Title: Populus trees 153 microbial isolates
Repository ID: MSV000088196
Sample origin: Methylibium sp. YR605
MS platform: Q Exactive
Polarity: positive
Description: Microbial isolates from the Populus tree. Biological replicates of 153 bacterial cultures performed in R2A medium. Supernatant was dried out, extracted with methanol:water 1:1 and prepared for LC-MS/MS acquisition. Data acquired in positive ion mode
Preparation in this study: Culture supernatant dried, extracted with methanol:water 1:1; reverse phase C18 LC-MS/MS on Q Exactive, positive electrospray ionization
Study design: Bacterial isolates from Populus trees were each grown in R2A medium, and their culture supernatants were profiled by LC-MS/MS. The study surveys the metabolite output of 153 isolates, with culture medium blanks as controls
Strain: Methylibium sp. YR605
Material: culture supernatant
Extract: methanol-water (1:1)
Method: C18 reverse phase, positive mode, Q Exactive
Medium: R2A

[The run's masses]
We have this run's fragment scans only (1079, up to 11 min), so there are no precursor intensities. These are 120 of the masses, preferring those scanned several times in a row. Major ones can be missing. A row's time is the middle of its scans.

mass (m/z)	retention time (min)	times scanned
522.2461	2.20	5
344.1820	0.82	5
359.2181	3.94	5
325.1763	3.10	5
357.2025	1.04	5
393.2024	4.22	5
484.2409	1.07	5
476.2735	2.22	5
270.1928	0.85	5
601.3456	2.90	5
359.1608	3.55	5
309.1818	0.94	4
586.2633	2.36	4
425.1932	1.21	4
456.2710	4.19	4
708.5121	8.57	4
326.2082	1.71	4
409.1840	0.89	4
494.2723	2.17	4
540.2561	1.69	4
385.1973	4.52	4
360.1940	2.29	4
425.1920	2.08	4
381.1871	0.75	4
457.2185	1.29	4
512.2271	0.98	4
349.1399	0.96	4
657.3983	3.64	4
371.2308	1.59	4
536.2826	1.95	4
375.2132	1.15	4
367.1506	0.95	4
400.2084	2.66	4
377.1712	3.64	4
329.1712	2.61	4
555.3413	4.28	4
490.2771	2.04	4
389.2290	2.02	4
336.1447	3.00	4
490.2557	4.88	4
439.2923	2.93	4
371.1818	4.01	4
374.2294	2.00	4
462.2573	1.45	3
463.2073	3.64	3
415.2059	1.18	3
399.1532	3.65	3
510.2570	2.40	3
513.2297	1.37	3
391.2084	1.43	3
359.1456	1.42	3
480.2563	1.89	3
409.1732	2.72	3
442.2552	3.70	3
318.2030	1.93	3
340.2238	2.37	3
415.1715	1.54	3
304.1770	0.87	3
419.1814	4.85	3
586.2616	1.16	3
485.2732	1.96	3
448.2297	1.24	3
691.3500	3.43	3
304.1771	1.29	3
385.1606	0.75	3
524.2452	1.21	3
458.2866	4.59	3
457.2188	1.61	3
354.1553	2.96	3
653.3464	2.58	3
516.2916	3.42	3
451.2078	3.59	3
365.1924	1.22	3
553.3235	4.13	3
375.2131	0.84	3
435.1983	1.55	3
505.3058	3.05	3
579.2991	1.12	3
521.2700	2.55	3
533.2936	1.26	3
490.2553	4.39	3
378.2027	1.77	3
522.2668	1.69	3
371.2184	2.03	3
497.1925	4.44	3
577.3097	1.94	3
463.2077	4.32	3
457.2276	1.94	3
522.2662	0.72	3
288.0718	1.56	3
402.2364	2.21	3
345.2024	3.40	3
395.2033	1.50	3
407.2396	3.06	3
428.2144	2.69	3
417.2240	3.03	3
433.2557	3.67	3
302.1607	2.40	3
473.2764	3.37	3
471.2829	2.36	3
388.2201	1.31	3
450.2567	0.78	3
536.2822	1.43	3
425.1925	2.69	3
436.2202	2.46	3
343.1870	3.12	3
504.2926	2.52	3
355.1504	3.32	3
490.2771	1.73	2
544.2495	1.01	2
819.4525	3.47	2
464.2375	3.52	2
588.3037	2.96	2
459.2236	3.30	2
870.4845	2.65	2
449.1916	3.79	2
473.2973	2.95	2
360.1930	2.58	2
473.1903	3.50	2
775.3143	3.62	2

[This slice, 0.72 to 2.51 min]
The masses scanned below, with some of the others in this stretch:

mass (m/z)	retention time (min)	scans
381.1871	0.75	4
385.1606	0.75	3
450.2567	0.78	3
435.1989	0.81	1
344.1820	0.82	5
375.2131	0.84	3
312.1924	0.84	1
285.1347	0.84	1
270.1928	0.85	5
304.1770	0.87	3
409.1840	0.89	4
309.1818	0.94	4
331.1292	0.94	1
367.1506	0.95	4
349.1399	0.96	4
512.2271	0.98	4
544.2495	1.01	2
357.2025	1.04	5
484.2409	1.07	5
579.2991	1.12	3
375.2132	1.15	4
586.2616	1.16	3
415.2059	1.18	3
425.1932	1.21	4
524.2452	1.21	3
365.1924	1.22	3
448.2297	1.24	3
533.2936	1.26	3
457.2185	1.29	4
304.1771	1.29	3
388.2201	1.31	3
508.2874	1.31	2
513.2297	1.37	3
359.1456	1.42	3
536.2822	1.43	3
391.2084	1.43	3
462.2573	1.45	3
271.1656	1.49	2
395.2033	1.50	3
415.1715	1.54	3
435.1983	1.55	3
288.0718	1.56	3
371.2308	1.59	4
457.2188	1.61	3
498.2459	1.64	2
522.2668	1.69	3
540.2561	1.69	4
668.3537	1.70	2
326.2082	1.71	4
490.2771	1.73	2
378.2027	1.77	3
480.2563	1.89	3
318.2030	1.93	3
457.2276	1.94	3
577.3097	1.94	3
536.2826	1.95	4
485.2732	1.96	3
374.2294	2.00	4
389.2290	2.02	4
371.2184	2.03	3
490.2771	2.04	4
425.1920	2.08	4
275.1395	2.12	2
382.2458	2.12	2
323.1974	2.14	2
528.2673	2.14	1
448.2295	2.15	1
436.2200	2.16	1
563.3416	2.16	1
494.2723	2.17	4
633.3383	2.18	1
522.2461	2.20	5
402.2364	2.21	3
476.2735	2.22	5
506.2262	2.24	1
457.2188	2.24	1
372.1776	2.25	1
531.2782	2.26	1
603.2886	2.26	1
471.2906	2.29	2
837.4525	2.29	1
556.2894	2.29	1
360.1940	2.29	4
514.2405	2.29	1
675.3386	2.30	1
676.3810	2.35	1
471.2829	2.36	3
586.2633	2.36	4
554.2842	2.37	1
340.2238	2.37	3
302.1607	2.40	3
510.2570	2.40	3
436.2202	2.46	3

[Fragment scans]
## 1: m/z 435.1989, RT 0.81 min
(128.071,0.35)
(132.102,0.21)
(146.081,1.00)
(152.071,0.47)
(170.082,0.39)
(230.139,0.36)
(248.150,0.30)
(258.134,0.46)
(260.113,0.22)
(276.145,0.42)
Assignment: Ion C18H31N2O10+, likely [M+H]+ of C18H30N2O10; structure open. (p = 0.85).
Fragment ions:
  128.071 C6H10NO2+
  132.102 C6H14NO2+
  146.081 C6H12NO3+
  152.071 C8H10NO2+
  170.082 C8H12NO3+
  230.139 C11H20NO4+
  248.150 C11H22NO5+
  258.134 C12H20NO5+
  260.113 C11H18NO6+
  276.145 C12H22NO6+

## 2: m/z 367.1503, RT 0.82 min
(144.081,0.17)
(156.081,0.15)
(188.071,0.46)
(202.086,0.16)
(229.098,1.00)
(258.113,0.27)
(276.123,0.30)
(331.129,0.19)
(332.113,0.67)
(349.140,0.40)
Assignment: Likely 1-beta-D-Glucopyranosyl-L-tryptophan, NC(Cc1cn(C2OC(CO)C(O)C(O)C2O)c2ccccc12)C(=O)O or a close isomer (C17H22N2O7, [M+H]+). (p = 0.84).
Fragment ions:
  144.081 C10H10N+
  156.081 C11H10N+
  188.071 C11H10NO2+
  202.086 C12H12NO2+
  229.098 C13H13N2O2+
  258.113 C15H16NO3+
  276.123 C15H18NO4+ (C2H5NO3 lost)
  331.129 C17H19N2O5+ (2 H2O lost)
  332.113 C17H18NO6+ (H2O + NH3 lost)
  349.140 C17H21N2O6+ (H2O lost)

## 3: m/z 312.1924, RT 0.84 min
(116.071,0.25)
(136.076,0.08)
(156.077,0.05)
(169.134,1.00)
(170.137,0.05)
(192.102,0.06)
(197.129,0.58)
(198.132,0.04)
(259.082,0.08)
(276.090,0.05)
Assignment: [M+H]+ of C15H25N3O4; a weak lead is Pro-Val-Pro, CC(C)C(NC(=O)C1CCCN1)C(=O)N1CCCC1C(=O)O or something close to it. (p = 0.52).
Possible structures for C15H25N3O4 [M+H]+ (probability):
  42% Pro-Val-Pro, CC(C)C(NC(=O)C1CCCN1)C(=O)N1CCCC1C(=O)O
  11% Val-pro-pro, CC(C)C(N)C(=O)N1CCCC1C(=O)N1CCCC1C(=O)O
  47% something else
Fragment ions:
  116.071 C5H10NO2+
  136.076 C8H10NO+
  156.077 C6H10N3O2+
  169.134 C9H17N2O+
  192.102 C11H14NO2+
  197.129 C10H17N2O2+

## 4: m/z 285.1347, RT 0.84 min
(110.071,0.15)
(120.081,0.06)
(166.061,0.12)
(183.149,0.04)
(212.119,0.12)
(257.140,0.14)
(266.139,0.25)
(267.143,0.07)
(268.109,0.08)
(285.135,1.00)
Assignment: Ion C15H17N4O2+, likely [M+H]+ of C15H16N4O2; structure open. (p = 0.70).
Possible structures for C15H16N4O2 [M+H]+ (probability):
  34% CYCLO(-HIS-PHE), O=C1NC(Cc2cnc[nH]2)C(=O)NC1Cc1ccccc1
  66% something else
Fragment ions:
  110.071 C5H8N3+
  166.061 C7H8N3O2+
  212.119 C13H14N3+ (C2H3NO2 lost)
  257.140 C14H17N4O+ (CO lost)
  268.109 C15H14N3O2+ (NH3 lost)
  285.135 precursor

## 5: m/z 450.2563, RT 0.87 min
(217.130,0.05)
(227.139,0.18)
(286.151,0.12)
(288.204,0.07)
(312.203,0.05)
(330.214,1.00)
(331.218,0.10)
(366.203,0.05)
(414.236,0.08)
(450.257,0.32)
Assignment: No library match. No formula scored well.

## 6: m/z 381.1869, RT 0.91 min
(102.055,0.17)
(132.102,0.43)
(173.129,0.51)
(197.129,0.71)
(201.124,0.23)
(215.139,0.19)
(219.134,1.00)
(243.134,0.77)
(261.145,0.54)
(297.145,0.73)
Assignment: Ion C15H29N2O9+, likely [M+H]+ of C15H28N2O9; structure open. (p = 0.89).
Fragment ions:
  102.055 C4H8NO2+
  132.102 C6H14NO2+
  173.129 C8H17N2O2+
  197.129 C10H17N2O2+
  201.124 C9H17N2O3+
  215.139 C10H19N2O3+
  219.134 C9H19N2O4+
  243.134 C11H19N2O4+
  261.145 C11H21N2O5+
  297.145 C14H21N2O5+

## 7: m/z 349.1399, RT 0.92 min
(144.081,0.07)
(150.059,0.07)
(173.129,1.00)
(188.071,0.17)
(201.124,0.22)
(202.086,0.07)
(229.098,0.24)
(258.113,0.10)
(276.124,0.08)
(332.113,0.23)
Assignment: Comes out with scan 2, and together they fit one molecule, C17H22N2O7, as [M+H]+ there and [M+H-H2O]+ here. So this ion is probably C17H21N2O6+.

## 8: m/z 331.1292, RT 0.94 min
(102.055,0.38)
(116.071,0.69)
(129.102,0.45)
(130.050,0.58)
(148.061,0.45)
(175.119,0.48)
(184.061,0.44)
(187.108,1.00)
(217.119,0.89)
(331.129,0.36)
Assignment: Ion formula probably C17H19N2O5+. Another ion of the same compound would help confirm this. (p = 0.76).
Fragment ions:
  102.055 C4H8NO2+
  116.071 C5H10NO2+
  130.050 C5H8NO3+
  148.061 C5H10NO4+
  184.061 C8H10NO4+
  331.129 precursor

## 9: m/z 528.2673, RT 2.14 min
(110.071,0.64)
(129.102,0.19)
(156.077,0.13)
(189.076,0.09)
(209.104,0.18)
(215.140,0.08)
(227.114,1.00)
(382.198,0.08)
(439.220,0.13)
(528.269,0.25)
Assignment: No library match. Tentative formulas, best first: C23H38N5O9+, score 0.33. By mass alone: 156.077 C6H10N3O2+, 110.071 C5H8N3+.

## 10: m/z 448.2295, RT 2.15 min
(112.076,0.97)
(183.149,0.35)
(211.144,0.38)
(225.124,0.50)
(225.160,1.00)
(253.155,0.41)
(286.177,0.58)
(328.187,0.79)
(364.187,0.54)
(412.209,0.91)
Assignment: Ion C19H34N3O9+, likely [M+H]+ of C19H33N3O9; structure open. (p = 0.81).
Fragment ions:
  112.076 C6H10NO+
  183.149 C10H19N2O+
  211.144 C11H19N2O2+
  225.124 C11H17N2O3+
  225.160 C12H21N2O2+
  253.155 C13H21N2O3+
  286.177 C13H24N3O4+
  328.187 C15H26N3O5+
  364.187 C18H26N3O5+
  412.209 C19H30N3O7+ (2 H2O lost)

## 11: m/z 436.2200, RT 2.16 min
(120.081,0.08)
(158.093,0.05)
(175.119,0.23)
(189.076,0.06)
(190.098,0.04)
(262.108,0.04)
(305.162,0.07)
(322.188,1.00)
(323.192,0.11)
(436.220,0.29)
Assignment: Ion formula probably C20H30N5O6+. (p = 0.77).
Fragment ions:
  158.093 C6H12N3O2+
  175.119 C6H15N4O2+
  189.076 C8H13O5+
  190.098 C10H12N3O+
  305.162 C15H21N4O3+
  322.188 C15H24N5O3+
  436.220 precursor

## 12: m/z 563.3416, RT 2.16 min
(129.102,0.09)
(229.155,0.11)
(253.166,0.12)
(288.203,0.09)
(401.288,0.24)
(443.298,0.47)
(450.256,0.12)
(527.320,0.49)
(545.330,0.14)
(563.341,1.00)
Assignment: Ion C24H47N6O9+, likely [M+H]+ of C24H46N6O9; structure open. (p = 0.87).
Fragment ions:
  229.155 C11H21N2O3+
  253.166 C12H21N4O2+
  288.203 C12H26N5O3+
  401.288 C18H37N6O4+
  450.256 C18H36N5O8+
  527.320 C24H43N6O7+ (2 H2O lost)
  545.330 C24H45N6O8+ (H2O lost)
  563.341 precursor

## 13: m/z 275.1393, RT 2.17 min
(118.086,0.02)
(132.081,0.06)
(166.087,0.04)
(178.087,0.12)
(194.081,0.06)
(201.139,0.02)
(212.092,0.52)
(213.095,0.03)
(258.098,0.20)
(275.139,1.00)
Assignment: Ion formula probably C15H19N2O3+. This scan alone may not settle the call.

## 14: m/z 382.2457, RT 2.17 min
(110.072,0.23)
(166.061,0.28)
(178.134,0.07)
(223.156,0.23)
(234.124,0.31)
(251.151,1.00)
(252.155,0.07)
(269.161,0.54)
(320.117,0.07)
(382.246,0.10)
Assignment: [M+H]+ of C18H31N5O4; a weak lead is CCC(C)C(N)C(=O)NC(Cc1cnc[nH]1)C(=O)NC(CC(C)C)C(=O)O or something close to it. (p = 0.52).
Fragment ions:
  110.072 C5H8N3+
  166.061 C7H8N3O2+
  178.134 C10H16N3+
  223.156 C11H19N4O+
  234.124 C12H16N3O2+
  251.151 C12H19N4O2+
  269.161 C12H21N4O3+
  382.246 precursor

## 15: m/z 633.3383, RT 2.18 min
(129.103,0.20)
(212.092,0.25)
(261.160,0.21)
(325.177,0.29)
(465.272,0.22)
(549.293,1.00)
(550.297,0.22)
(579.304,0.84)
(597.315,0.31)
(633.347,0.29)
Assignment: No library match. No formula scored well.

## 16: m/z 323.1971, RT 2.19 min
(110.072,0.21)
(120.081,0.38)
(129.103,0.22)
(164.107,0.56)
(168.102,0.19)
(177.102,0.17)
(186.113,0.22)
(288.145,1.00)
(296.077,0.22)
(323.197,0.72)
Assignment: Ion C17H27N2O4+, likely [M+H]+ of C17H26N2O4; structure open. This scan alone may not settle the call. (p = 0.71).
Fragment ions:
  164.107 C10H14NO+
  168.102 C9H14NO2+
  177.102 C10H13N2O+
  186.113 C9H16NO3+
  323.197 precursor

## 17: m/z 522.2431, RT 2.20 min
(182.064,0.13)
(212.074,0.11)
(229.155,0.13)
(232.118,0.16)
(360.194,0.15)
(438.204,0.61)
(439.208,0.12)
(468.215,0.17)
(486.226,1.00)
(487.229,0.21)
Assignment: Ion C25H36N3O9+, likely [M+H]+ of C25H35N3O9; structure open. This scan alone may not settle the call. (p = 0.73).
Fragment ions:
  229.155 C11H21N2O3+
  232.118 C10H18NO5+
  360.194 C21H28O5+•
  438.204 C24H28N3O5+
  468.215 C25H30N3O6+ (3 H2O lost)
  486.226 C25H32N3O7+ (2 H2O lost)

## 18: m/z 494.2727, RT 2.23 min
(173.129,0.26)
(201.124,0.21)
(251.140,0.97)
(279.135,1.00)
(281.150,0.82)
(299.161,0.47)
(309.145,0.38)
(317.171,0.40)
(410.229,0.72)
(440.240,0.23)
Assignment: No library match. No formula scored well. Mass differences fit 3 H2O to 440.240. By mass alone: 173.129 C8H17N2O2+.

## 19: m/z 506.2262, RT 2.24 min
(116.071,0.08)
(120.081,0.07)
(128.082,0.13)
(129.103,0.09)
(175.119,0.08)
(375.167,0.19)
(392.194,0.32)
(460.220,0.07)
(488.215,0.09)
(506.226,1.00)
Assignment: Ion formula probably C23H32N5O8+. This scan alone may not settle the call. (p = 0.71).
Fragment ions:
  116.071 C5H10NO2+
  128.082 C5H10N3O+
  175.119 C6H15N4O2+
  375.167 C18H23N4O5+
  392.194 C18H26N5O5+
  460.220 C22H30N5O6+ (CH2O2 lost)
  488.215 C23H30N5O7+ (H2O lost)
  506.226 precursor

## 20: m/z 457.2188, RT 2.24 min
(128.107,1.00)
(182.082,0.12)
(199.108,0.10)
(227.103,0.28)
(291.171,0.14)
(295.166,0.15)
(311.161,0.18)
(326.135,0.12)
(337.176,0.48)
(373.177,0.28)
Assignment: Ion C21H33N2O9+, likely [M+H]+ of C21H32N2O9; structure open. (p = 0.80).
Fragment ions:
  128.107 C7H14NO+
  182.082 C9H12NO3+
  199.108 C9H15N2O3+
  227.103 C10H15N2O4+
  291.171 C16H23N2O3+
  295.166 C15H23N2O4+
  311.161 C15H23N2O5+
  326.135 C16H22O7+•
  337.176 C17H25N2O5+
  373.177 C20H25N2O5+

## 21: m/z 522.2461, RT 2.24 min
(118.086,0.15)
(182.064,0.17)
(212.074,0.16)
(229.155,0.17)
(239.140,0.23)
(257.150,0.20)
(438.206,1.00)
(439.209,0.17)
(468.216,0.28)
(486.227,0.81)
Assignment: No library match. No formula scored well. Mass differences fit 3 H2O to 468.216. By mass alone: 118.086 C5H12NO2+.

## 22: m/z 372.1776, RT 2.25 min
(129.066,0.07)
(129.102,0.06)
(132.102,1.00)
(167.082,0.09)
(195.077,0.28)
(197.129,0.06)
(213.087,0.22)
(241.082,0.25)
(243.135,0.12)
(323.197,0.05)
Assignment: Ion C16H26N3O7+, likely [M+H]+ of C16H25N3O7; structure open. (p = 0.72).
Possible structures (probability):
  5% Glu-Glu-Ile, CCC(C)C(NC(=O)C(CCC(=O)O)NC(=O)C(N)CCC(=O)O)C(=O)O as [M+H-H2O]+
  4% Glu-Glu-Leu, CC(C)CC(NC(=O)C(CCC(=O)O)NC(=O)C(N)CCC(=O)O)C(=O)O as [M+H-H2O]+
  4% CCC(C)C(NC(=O)C(CCC(=O)O)NC(=O)C1CCC(=O)N1)C(=O)O as [M+H]+ (in silico)
  87% something else
Fragment ions:
  129.066 C5H9N2O2+
  132.102 C6H14NO2+
  167.082 C8H11N2O2+
  195.077 C9H11N2O3+
  197.129 C10H17N2O2+
  213.087 C9H13N2O4+
  241.082 C10H13N2O5+
  243.135 C11H19N2O4+

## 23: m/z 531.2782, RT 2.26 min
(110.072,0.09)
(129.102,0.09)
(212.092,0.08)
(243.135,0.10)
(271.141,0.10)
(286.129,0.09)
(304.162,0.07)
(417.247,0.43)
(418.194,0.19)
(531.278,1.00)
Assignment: Ion formula probably C25H40N4NaO7+. Another ion of the same compound would help confirm this. (p = 0.59).
Fragment ions:
  110.072 C5H8N3+
  212.092 C10H14NO4+
  243.135 C11H19N2O4+
  271.141 C11H19N4O4+
  286.129 C13H20NO6+
  417.247 C20H34N4NaO4+
  418.194 C19H29N3NaO6+
  531.278 precursor

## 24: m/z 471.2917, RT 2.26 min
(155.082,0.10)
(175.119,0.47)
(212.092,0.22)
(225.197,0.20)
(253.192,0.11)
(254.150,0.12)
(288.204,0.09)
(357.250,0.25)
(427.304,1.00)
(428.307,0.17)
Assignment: Ion formula probably C20H43N2O10+. Another ion of the same compound would help confirm this.

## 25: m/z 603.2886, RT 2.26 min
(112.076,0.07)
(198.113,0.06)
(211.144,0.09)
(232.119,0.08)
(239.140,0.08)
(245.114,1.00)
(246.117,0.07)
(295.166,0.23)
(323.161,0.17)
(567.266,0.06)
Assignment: Ion formula probably C26H43N4O12+. (p = 0.55).
Fragment ions:
  112.076 C6H10NO+
  198.113 C10H16NO3+
  211.144 C11H19N2O2+
  232.119 C10H18NO5+
  239.140 C12H19N2O3+
  245.114 C10H17N2O5+
  295.166 C15H23N2O4+
  323.161 C16H23N2O5+
  567.266 C26H39N4O10+ (2 H2O lost)

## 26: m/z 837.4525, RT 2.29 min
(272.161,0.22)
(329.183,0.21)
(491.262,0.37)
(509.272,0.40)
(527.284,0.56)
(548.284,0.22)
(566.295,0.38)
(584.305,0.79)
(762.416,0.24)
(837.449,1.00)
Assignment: Ion formula probably C42H61N8O10+. Another ion of the same compound would help confirm this. (p = 0.60).
Fragment ions:
  509.272 C23H37N6O7+
  584.305 C25H42N7O9+
  837.449 precursor

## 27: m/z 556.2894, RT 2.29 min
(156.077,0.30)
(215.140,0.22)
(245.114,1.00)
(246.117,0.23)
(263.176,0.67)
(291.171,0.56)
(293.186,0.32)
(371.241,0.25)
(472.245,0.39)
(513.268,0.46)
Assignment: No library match. No formula scored well. By mass alone: 156.077 C6H10N3O2+.

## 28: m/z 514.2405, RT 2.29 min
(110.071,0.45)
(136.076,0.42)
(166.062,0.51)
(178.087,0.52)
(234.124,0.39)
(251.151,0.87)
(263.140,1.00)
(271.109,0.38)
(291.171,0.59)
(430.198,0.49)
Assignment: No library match. No formula scored well. By mass alone: 136.076 C8H10NO+, 110.071 C5H8N3+.

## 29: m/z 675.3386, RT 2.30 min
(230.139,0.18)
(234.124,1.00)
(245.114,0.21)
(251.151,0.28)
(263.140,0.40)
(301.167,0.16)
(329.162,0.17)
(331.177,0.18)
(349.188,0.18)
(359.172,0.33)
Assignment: Ion formula probably C32H47N6O10+. (p = 0.53).
Fragment ions:
  230.139 C11H20NO4+
  234.124 C12H16N3O2+
  245.114 C10H17N2O5+
  251.151 C12H19N4O2+
  263.140 C14H19N2O3+
  301.167 C16H21N4O2+
  329.162 C17H21N4O3+
  331.177 C17H23N4O3+
  349.188 C17H25N4O4+
  359.172 C18H23N4O4+

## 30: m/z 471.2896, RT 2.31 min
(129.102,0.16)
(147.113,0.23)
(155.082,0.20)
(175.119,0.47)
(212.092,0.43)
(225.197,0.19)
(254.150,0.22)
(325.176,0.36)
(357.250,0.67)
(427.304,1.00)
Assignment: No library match. No formula scored well. By mass alone: 155.082 C7H11N2O2+, 147.113 C6H15N2O2+.

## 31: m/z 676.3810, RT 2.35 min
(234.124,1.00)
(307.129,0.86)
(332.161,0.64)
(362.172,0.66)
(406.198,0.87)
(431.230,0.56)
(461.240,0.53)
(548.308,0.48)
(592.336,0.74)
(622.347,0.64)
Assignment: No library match. Tentative formulas, best first: C35H54N3O10+, score 0.38.

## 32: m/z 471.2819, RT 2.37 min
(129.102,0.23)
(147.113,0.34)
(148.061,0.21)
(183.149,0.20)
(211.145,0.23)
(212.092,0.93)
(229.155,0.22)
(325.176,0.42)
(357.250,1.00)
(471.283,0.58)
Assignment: Ion C22H39N4O7+, likely [M+H]+ of C22H38N4O7; structure open. (p = 0.71).
Fragment ions:
  147.113 C6H15N2O2+
  148.061 C5H10NO4+
  183.149 C10H19N2O+
  211.145 C11H19N2O2+
  212.092 C10H14NO4+
  229.155 C11H21N2O3+
  325.176 C16H25N2O5+
  357.250 C17H33N4O4+
  471.283 precursor

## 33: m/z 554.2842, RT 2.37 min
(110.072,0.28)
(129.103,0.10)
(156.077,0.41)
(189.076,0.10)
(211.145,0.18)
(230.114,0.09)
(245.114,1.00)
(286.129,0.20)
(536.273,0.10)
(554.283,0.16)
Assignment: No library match. Tentative formulas, best first: C28H41N3NaO7+, score 0.33. Mass differences fit H2O to 536.273. By mass alone: 156.077 C6H10N3O2+, 110.072 C5H8N3+.

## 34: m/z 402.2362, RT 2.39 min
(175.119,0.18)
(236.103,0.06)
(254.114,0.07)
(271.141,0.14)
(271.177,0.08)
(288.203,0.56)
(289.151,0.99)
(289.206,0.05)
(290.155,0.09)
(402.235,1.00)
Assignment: Ion formula probably C17H32N5O6+. (p = 0.76).
Fragment ions:
  175.119 C6H15N4O2+
  254.114 C11H16N3O4+
  271.141 C11H19N4O4+
  271.177 C12H23N4O3+
  288.203 C12H26N5O3+
  289.151 C11H21N4O5+
  402.235 precursor

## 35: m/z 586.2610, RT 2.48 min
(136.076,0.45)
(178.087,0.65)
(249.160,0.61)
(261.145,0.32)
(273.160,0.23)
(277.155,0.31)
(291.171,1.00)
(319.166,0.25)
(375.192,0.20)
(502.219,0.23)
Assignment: Ion formula probably C26H40N3O12+. (p = 0.55).
Fragment ions:
  136.076 C8H10NO+
  178.087 C10H12NO2+
  249.160 C14H21N2O2+
  261.145 C11H21N2O5+
  273.160 C16H21N2O2+
  277.155 C15H21N2O3+
  291.171 C16H23N2O3+
  319.166 C17H23N2O4+
  375.192 C20H27N2O5+
  502.219 C25H32N3O8+

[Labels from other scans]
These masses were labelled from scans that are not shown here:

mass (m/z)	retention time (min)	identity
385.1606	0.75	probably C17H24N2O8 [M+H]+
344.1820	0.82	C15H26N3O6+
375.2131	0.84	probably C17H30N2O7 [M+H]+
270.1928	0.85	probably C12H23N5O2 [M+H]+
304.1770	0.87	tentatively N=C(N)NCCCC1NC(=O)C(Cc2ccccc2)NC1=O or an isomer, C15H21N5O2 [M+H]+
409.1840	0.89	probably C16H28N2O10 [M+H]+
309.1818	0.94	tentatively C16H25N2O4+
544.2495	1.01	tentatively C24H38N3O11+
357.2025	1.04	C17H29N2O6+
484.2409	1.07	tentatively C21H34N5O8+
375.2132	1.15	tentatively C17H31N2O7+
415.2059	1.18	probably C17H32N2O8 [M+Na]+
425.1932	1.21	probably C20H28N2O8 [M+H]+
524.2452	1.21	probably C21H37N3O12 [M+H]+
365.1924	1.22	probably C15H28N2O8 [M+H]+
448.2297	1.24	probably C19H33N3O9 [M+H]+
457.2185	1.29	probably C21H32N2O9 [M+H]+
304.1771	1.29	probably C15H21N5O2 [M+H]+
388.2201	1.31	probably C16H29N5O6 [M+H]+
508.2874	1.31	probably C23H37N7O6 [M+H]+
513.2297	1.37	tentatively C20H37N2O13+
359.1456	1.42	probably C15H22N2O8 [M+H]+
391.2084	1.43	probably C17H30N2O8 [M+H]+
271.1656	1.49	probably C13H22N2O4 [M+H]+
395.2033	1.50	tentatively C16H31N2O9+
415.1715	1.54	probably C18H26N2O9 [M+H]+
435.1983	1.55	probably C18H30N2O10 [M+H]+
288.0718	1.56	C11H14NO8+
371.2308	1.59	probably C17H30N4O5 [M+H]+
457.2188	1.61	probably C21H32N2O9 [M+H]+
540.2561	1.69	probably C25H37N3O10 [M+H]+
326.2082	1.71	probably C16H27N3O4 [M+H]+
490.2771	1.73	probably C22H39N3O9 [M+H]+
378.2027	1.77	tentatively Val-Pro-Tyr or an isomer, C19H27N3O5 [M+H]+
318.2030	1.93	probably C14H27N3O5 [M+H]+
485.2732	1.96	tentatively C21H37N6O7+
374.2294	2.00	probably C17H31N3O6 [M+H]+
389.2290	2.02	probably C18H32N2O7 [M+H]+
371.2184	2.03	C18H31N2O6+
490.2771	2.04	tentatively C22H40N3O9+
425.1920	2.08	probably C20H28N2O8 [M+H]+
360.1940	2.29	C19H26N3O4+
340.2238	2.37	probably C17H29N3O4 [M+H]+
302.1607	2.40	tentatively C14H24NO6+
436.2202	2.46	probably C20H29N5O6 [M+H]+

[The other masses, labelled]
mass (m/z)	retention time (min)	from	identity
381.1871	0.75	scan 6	probably C15H28N2O9 [M+H]+
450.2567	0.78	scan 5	unlabelled
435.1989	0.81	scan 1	probably C18H30N2O10 [M+H]+
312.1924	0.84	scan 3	tentatively Pro-Val-Pro or an isomer, C15H25N3O4 [M+H]+
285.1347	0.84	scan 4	probably C15H16N4O2 [M+H]+
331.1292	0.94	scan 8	tentatively C17H19N2O5+
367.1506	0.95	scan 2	likely 1-beta-D-Glucopyranosyl-L-tryptophan or an isomer, C17H22N2O7 [M+H]+
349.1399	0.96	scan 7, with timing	probably [M+H-H2O]+ of the molecule that gives 367.1506 (likely 1-beta-D-Glucopyranosyl-L-tryptophan or an isomer)
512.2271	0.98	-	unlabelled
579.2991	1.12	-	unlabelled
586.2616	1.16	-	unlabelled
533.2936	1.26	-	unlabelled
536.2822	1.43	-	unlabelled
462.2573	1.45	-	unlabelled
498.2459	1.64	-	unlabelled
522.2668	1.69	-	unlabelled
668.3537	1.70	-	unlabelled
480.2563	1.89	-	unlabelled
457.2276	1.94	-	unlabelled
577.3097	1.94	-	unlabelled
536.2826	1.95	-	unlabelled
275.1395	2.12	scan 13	tentatively C15H19N2O3+
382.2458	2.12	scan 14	tentatively CCC(C)C(N)C(=O)NC(Cc1cnc[nH]1)C(=O)NC(CC(C)C)C(=O)O or an isomer, C18H31N5O4 [M+H]+
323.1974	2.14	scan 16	probably C17H26N2O4 [M+H]+
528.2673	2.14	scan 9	unlabelled
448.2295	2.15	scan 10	probably C19H33N3O9 [M+H]+
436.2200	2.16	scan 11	tentatively C20H30N5O6+
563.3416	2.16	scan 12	probably C24H46N6O9 [M+H]+
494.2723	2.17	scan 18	unlabelled
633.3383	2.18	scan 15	unlabelled
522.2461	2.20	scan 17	probably C25H35N3O9 [M+H]+
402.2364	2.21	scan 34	tentatively C17H32N5O6+
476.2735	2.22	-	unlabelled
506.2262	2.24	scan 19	tentatively C23H32N5O8+
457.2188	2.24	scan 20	probably C21H32N2O9 [M+H]+
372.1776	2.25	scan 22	probably C16H25N3O7 [M+H]+
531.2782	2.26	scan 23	tentatively C25H40N4NaO7+
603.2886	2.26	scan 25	tentatively C26H43N4O12+
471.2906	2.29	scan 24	tentatively C20H43N2O10+
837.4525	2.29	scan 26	tentatively C42H61N8O10+
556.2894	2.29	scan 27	unlabelled
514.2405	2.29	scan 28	unlabelled
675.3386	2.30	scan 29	tentatively C32H47N6O10+
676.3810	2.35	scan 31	unlabelled
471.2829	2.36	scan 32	probably C22H38N4O7 [M+H]+
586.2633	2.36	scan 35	tentatively C26H40N3O12+
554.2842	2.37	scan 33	unlabelled
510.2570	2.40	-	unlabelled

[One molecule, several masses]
- At 0.95 min, 2 masses probably come from one molecule, likely 1-beta-D-Glucopyranosyl-L-tryptophan or an isomer (C17H22N2O7): 367.1506 [M+H]+ and 349.1399 [M+H-H2O]+.